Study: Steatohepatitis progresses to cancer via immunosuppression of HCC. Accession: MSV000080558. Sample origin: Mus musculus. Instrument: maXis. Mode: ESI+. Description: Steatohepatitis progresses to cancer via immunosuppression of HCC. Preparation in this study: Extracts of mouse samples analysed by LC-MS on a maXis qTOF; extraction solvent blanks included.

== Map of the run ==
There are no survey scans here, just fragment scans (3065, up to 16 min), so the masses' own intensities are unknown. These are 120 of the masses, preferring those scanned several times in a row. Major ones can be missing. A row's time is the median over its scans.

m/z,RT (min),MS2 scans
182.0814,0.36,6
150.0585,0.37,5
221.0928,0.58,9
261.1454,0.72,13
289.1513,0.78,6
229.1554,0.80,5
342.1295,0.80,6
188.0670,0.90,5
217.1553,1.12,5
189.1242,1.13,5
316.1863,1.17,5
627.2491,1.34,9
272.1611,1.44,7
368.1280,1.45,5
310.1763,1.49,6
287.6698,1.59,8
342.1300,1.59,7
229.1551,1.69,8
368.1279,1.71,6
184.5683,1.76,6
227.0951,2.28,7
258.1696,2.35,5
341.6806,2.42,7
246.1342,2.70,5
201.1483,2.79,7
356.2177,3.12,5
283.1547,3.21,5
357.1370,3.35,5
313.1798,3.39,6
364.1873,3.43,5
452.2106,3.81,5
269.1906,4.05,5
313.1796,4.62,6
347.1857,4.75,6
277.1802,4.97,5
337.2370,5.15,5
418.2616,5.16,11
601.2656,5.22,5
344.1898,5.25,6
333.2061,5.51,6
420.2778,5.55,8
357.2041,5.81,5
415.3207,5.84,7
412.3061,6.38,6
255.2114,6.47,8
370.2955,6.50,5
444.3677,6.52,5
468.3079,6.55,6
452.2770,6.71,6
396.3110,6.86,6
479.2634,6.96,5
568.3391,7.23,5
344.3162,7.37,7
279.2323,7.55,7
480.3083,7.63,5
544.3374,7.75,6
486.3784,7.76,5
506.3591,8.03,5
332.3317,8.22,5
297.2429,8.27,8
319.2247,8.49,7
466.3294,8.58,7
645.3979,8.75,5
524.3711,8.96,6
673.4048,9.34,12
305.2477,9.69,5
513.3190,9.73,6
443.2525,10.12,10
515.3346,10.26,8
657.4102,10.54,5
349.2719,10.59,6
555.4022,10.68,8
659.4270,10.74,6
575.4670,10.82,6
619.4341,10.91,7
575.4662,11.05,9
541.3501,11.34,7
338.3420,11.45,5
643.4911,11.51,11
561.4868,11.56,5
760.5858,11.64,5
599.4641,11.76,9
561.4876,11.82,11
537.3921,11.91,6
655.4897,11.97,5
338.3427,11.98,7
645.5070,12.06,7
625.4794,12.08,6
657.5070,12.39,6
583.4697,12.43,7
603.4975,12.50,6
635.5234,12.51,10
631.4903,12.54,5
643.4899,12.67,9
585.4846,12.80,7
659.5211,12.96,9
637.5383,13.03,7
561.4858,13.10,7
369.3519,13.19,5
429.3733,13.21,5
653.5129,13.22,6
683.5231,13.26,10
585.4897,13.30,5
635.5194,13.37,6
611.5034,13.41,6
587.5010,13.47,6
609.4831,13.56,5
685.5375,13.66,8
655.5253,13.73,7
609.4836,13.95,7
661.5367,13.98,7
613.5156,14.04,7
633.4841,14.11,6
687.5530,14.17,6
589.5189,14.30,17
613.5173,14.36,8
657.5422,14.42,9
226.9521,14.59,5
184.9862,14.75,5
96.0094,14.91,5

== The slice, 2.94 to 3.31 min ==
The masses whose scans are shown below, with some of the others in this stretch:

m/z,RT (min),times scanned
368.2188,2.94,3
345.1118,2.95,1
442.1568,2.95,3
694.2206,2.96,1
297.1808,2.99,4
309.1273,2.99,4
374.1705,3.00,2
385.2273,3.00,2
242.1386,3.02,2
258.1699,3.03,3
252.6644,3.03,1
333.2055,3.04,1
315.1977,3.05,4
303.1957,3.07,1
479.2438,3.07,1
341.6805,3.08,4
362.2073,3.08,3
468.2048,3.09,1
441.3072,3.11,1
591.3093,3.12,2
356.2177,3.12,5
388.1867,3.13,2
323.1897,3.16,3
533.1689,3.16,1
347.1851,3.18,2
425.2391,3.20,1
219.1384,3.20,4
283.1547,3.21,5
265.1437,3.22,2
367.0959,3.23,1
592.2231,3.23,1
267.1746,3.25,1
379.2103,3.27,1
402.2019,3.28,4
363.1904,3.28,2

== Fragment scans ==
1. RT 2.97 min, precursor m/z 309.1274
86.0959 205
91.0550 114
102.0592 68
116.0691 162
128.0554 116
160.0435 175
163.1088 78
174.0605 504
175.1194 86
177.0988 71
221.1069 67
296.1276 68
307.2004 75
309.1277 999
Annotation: Tentative composition C15H21N2O3S+.

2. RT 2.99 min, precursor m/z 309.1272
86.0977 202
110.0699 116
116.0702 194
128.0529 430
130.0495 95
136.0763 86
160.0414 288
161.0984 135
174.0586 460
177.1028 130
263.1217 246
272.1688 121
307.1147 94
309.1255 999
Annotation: Likely benzylpenilloic acid, CC1(C)SC(CNC(=O)Cc2ccccc2)NC1C(=O)O (C15H20N2O3S, [M+H]+).

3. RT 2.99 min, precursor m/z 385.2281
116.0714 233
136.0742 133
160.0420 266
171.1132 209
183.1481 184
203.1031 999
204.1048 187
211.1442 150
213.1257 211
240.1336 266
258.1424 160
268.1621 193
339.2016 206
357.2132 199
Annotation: Small ions: 116.0714 C5H10NO2+.

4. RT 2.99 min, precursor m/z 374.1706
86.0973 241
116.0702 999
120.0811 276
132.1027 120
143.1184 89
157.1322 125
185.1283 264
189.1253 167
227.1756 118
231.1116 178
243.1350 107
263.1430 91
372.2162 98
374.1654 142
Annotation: Tentative composition C19H24N3O5+. Estimated probability 0.74.
Peak assignments: 86.0973: C5H12N+; 116.0702: C5H10NO2+; 120.0811: C8H10N+; 132.1027: C6H14NO2+; 143.1184: C7H15N2O+; 185.1283: C9H17N2O2+; 189.1253: C11H15N3+•; 231.1116: C13H15N2O2+; 243.1350: C11H19N2O4+
Candidates for C19H23N3O5 [M+H]+, with the chance of each: O=C1CCC(C(=O)NC(Cc2ccccc2)C(=O)N2CCCC2C(=O)O)N1 (0.32); something else (0.68)

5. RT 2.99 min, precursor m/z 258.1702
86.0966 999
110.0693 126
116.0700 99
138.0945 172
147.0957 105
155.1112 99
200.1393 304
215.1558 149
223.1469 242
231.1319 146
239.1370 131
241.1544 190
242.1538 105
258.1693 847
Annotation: Tentative composition C13H24NO4+.

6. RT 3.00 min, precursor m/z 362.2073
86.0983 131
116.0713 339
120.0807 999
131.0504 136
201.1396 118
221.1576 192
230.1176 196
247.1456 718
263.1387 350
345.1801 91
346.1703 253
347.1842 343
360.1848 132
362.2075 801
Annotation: Tentatively Val-Phe-Pro, CC(C)C(N)C(=O)NC(Cc1ccccc1)C(=O)N1CCCC1C(=O)O or a related isomer (C19H27N3O4, [M+H]+). Estimated probability 0.51. Likely class: Carboxylic acids and derivatives.
Peak assignments: 116.0713: C5H10NO2+; 120.0807: C8H10N+; 201.1396: C13H17N2+; 230.1176: C14H16NO2+; 247.1456: C14H19N2O2+; 263.1387: C14H19N2O3+; 345.1801: C19H25N2O4+; 347.1842: C18H25N3O4+•; 362.2075: C19H28N3O4+ (precursor)

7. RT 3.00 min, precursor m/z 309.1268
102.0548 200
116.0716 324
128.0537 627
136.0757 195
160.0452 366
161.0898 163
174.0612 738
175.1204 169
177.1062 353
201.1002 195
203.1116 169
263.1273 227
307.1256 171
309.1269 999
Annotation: Tentative composition C15H21N2O3S+.

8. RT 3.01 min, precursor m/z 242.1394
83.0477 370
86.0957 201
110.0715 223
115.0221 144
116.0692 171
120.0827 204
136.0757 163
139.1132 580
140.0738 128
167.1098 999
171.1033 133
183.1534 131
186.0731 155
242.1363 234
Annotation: Small ions: 86.0957 C5H12N+.

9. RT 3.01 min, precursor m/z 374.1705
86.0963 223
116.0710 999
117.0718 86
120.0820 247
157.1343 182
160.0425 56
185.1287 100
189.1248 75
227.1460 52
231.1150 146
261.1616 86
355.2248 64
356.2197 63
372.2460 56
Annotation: Ion C19H24N3O5+, likely [M+H]+ of C19H23N3O5; structure open. Estimated probability 0.85. Likely class: Carboxylic acids and derivatives.
Peak assignments: 86.0963: C5H12N+; 116.0710: C5H10NO2+; 157.1343: C8H17N2O+; 185.1287: C9H17N2O2+
Candidates for C19H23N3O5 [M+H]+, with the chance of each: O=C1CCC(C(=O)NC(Cc2ccccc2)C(=O)N2CCCC2C(=O)O)N1 (0.20); C=C(NC(C)=O)C(=O)NC(Cc1ccccc1)C(=O)N1CCCC1C(=O)O (in silico) (0.04); something else (0.76)

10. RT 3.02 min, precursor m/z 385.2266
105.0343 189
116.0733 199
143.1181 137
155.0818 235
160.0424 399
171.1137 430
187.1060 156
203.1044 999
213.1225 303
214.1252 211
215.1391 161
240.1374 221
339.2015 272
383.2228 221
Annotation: Candidate ion formulas, none certain: C18H33N4O3S+, score 0.09. Small ions: 143.1181 C7H15N2O+.

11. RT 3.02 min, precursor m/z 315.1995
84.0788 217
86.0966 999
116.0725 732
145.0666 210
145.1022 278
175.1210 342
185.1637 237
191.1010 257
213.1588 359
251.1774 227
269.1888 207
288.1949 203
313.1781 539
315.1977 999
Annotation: Small ions: 86.0966 C5H12N+.

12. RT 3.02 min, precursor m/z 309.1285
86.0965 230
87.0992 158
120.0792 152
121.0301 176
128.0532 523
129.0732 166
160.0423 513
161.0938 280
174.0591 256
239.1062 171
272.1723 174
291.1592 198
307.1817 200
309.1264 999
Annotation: Tentative composition C15H21N2O3S+. This scan alone may not settle the call.

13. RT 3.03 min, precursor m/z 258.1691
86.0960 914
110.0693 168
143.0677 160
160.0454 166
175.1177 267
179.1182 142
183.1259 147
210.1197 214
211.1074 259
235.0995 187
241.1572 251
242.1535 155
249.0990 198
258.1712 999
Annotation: Tentative composition C13H24NO4+. This scan alone may not settle the call. Much of the strong signal is not assigned to this ion.

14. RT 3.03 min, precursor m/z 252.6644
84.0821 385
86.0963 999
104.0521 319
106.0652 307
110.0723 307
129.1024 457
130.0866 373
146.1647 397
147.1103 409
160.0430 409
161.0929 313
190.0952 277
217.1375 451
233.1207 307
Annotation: Not annotated.

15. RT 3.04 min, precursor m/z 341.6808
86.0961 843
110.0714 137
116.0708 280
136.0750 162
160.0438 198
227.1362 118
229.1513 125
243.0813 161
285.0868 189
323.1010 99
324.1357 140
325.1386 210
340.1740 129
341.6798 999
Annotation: Small ions: 116.0708 C5H10NO2+, 86.0961 C5H12N+.

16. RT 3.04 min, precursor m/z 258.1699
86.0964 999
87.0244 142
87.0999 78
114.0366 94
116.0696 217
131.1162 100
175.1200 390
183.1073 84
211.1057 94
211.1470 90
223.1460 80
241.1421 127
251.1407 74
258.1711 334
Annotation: Tentative composition C13H24NO4+. Estimated probability 0.83. Likely class: Carboxylic acids and derivatives.
Peak assignments: 86.0964: C5H12N+; 116.0696: C5H10NO2+; 241.1421: C13H21O4+; 258.1711: C13H24NO4+ (precursor)

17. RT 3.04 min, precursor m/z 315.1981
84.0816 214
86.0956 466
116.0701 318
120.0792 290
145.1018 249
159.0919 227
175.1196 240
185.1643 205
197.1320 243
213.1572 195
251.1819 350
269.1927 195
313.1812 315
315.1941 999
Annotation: Mass differences fit CH2O2 to 269.1927, CH2O2 + H2O to 251.1819. Small ions: 116.0701 C5H10NO2+, 86.0956 C5H12N+, 84.0816 C5H10N+.

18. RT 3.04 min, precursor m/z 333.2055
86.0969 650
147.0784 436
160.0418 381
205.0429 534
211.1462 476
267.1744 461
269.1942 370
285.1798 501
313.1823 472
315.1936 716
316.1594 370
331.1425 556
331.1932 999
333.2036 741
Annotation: Small ions: 86.0969 C5H12N+.

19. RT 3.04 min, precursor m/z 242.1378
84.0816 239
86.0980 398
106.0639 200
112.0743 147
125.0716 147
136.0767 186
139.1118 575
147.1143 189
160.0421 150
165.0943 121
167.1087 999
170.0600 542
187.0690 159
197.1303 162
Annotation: Small ions: 136.0767 C8H10NO+, 84.0816 C5H10N+.

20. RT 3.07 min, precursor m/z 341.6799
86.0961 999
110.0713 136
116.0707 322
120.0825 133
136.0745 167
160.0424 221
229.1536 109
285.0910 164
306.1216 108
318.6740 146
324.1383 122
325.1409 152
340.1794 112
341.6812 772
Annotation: Small ions: 116.0707 C5H10NO2+, 86.0961 C5H12N+.

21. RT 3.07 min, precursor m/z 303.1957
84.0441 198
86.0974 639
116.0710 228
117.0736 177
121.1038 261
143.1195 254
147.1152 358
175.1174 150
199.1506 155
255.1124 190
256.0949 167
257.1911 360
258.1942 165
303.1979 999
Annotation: Mass differences fit CH2O2 to 257.1911. Small ions: 86.0974 C5H12N+, 84.0441 C4H6NO+.

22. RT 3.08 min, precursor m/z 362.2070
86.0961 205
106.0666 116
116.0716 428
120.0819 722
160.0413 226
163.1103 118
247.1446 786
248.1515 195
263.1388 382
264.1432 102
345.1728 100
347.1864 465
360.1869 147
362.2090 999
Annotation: Tentative composition C19H28N3O4+. This scan alone may not settle the call.

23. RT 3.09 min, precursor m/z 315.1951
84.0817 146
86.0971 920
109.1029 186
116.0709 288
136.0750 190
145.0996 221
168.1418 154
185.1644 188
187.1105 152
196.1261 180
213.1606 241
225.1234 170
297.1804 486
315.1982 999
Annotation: Small ions: 86.0971 C5H12N+, 84.0817 C5H10N+.

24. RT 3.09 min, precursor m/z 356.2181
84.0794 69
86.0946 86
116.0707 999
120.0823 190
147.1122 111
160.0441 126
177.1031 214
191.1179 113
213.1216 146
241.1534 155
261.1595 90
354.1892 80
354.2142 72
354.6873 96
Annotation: Ion C17H30N3O5+, likely [M+H]+ of C17H29N3O5; structure open. Estimated probability 0.93. Likely class: Carboxylic acids and derivatives.
Peak assignments: 116.0707: C5H10NO2+; 147.1122: C6H15N2O2+; 177.1031: C10H13N2O+; 191.1179: C11H15N2O+; 241.1534: C12H21N2O3+; 261.1595: C15H21N2O2+

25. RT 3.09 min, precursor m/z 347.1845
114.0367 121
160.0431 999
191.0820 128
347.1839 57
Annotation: Tentative composition C20H27O5+. This scan alone may not settle the call. Much of the strong signal is not assigned to this ion.

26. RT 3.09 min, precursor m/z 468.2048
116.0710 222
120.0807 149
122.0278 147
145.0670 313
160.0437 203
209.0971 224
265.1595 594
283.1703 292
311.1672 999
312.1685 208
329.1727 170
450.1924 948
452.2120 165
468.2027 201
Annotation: Tentative composition C23H34NO7S+. Estimated probability 0.58.
Peak assignments: 116.0710: C5H10NO2+; 120.0807: C8H10N+; 122.0278: C3H8NO2S+; 160.0437: C6H10NO2S+; 209.0971: C15H13O+; 265.1595: C19H21O+; 283.1703: C19H23O2+; 311.1672: C17H27O3S+; 450.1924: C23H32NO6S+; 468.2027: C23H34NO7S+ (precursor)

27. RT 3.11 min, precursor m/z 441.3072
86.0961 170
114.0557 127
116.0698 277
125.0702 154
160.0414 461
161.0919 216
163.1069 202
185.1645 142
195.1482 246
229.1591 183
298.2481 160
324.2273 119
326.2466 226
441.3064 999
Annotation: Tentative composition C22H41N4O5+. This scan alone may not settle the call. Estimated probability 0.76.
Peak assignments: 86.0961: C5H12N+; 114.0557: C5H8NO2+; 116.0698: C5H10NO2+; 125.0702: C6H9N2O+; 161.0919: C6H13N2O3+; 163.1069: C6H15N2O3+; 185.1645: C10H21N2O+; 195.1482: C11H19N2O+; 229.1591: C16H21O+; 298.2481: C16H32N3O2+; 324.2273: C17H30N3O3+; 441.3064: C22H41N4O5+ (precursor)

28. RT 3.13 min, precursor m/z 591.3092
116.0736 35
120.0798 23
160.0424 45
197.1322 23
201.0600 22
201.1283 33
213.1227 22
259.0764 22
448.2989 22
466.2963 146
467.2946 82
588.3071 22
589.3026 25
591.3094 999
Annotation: Unknown.

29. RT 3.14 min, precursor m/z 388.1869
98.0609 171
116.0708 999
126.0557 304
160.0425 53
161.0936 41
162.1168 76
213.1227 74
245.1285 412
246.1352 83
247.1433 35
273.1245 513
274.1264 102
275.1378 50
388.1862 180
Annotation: Ion C20H26N3O5+, likely [M+H]+ of C20H25N3O5; structure open. Estimated probability 0.96. Likely class: Carboxylic acids and derivatives.
Peak assignments: 98.0609: C5H8NO+; 116.0708: C5H10NO2+; 126.0557: C6H8NO2+; 213.1227: C10H17N2O3+; 245.1285: C14H17N2O2+; 273.1245: C15H17N2O3+; 275.1378: C15H19N2O3+; 388.1862: C20H26N3O5+ (precursor)
Candidates for C20H25N3O5 [M+H]+, with the chance of each: O=CN1CCCC1C(=O)NC(Cc1ccccc1)C(=O)N1CCCC1C(=O)O (in silico) (0.20); something else (0.80)

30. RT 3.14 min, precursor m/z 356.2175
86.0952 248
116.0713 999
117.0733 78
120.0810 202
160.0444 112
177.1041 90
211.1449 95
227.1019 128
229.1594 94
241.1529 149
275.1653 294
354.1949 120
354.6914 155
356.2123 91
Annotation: Tentative composition C17H30N3O5+. This scan alone may not settle the call. Estimated probability 0.81.
Peak assignments: 116.0713: C5H10NO2+; 120.0810: C8H10N+; 211.1449: C11H19N2O2+; 227.1019: C10H15N2O4+; 229.1594: C16H21O+

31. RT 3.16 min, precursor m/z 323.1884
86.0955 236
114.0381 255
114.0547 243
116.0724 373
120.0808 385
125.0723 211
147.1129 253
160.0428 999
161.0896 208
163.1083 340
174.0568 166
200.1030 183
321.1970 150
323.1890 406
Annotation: Small ions: 120.0808 C8H10N+, 114.0547 C5H8NO2+, 86.0955 C5H12N+.

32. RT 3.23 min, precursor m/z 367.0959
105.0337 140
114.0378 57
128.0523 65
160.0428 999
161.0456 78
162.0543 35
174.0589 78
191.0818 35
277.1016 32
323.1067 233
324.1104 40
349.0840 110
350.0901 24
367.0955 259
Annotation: Ion C16H19N2O6S+, likely [M+H]+ of C16H18N2O6S; structure open. Estimated probability 0.97.
Peak assignments: 105.0337: C7H5O+; 114.0378: C5H8NS+; 128.0523: C6H10NS+; 160.0428: C6H10NO2S+; 174.0589: C7H12NO2S+; 323.1067: C15H19N2O4S+; 349.0840: C16H17N2O5S+; 367.0955: C16H19N2O6S+ (precursor)
Candidates for C16H18N2O6S [M+H]+, with the chance of each: CC1(C)SC(C(NC(=O)C(=O)c2ccccc2)C(=O)O)NC1C(=O)O (in silico) (0.15); CC1(C)SC(C(=O)C(NC(=O)c2ccccc2)C(=O)O)NC1C(=O)O (in silico) (0.06); something else (0.79)

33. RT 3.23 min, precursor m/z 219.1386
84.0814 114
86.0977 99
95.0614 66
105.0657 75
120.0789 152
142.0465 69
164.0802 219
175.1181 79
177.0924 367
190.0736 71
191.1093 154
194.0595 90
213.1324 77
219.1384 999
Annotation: Mass differences fit C3H6 to 177.0924. Small ions: 84.0814 C5H10N+.

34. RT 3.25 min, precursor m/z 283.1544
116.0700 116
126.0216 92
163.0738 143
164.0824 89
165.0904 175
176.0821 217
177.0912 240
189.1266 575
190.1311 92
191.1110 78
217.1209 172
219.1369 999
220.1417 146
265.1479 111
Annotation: Composition C15H23O5+; not identified further. Estimated probability 0.91.
Peak assignments: 165.0904: C10H13O2+; 177.0912: C11H13O2+; 189.1266: C13H17O+; 219.1369: C14H19O2+

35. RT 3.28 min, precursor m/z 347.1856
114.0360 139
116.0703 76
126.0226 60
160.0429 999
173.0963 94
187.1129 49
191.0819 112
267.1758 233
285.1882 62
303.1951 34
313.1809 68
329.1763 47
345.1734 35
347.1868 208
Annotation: Tentative composition C20H27O5+. The call may need more than this one scan. Much of the strong signal is not assigned to this ion.

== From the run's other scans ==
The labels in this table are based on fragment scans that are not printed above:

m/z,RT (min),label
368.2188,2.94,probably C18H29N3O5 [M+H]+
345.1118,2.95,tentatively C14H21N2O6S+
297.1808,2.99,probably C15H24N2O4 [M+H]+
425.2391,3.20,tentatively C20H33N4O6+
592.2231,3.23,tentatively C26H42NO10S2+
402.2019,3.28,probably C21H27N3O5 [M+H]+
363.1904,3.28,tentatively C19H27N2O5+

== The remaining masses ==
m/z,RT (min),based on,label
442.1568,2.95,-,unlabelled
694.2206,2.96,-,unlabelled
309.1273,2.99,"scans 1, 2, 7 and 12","likely benzylpenilloic acid, C15H20N2O3S [M+H]+"
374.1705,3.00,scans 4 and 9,probably C19H23N3O5 [M+H]+
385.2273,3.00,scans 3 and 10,unlabelled
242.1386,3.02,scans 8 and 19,unlabelled
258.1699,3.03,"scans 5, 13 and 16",tentatively C13H24NO4+
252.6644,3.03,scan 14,unlabelled
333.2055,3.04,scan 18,unlabelled
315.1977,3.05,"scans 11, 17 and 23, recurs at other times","unlabelled (perhaps background, or a peak's tail)"
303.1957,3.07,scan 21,unlabelled
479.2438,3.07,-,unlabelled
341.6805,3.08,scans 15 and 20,unlabelled
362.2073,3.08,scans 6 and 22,"tentatively Val-Phe-Pro or an isomer, C19H27N3O4 [M+H]+"
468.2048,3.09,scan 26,tentatively C23H34NO7S+
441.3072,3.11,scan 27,tentatively C22H41N4O5+
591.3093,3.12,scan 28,unlabelled
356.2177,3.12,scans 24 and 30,probably C17H29N3O5 [M+H]+
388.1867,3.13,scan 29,probably C20H25N3O5 [M+H]+
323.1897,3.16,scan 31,unlabelled
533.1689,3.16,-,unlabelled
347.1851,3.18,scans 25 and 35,tentatively C20H27O5+ (the spectrum may be mixed)
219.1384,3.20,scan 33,unlabelled
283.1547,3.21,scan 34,C15H23O5+
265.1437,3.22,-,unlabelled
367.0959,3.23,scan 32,probably C16H18N2O6S [M+H]+
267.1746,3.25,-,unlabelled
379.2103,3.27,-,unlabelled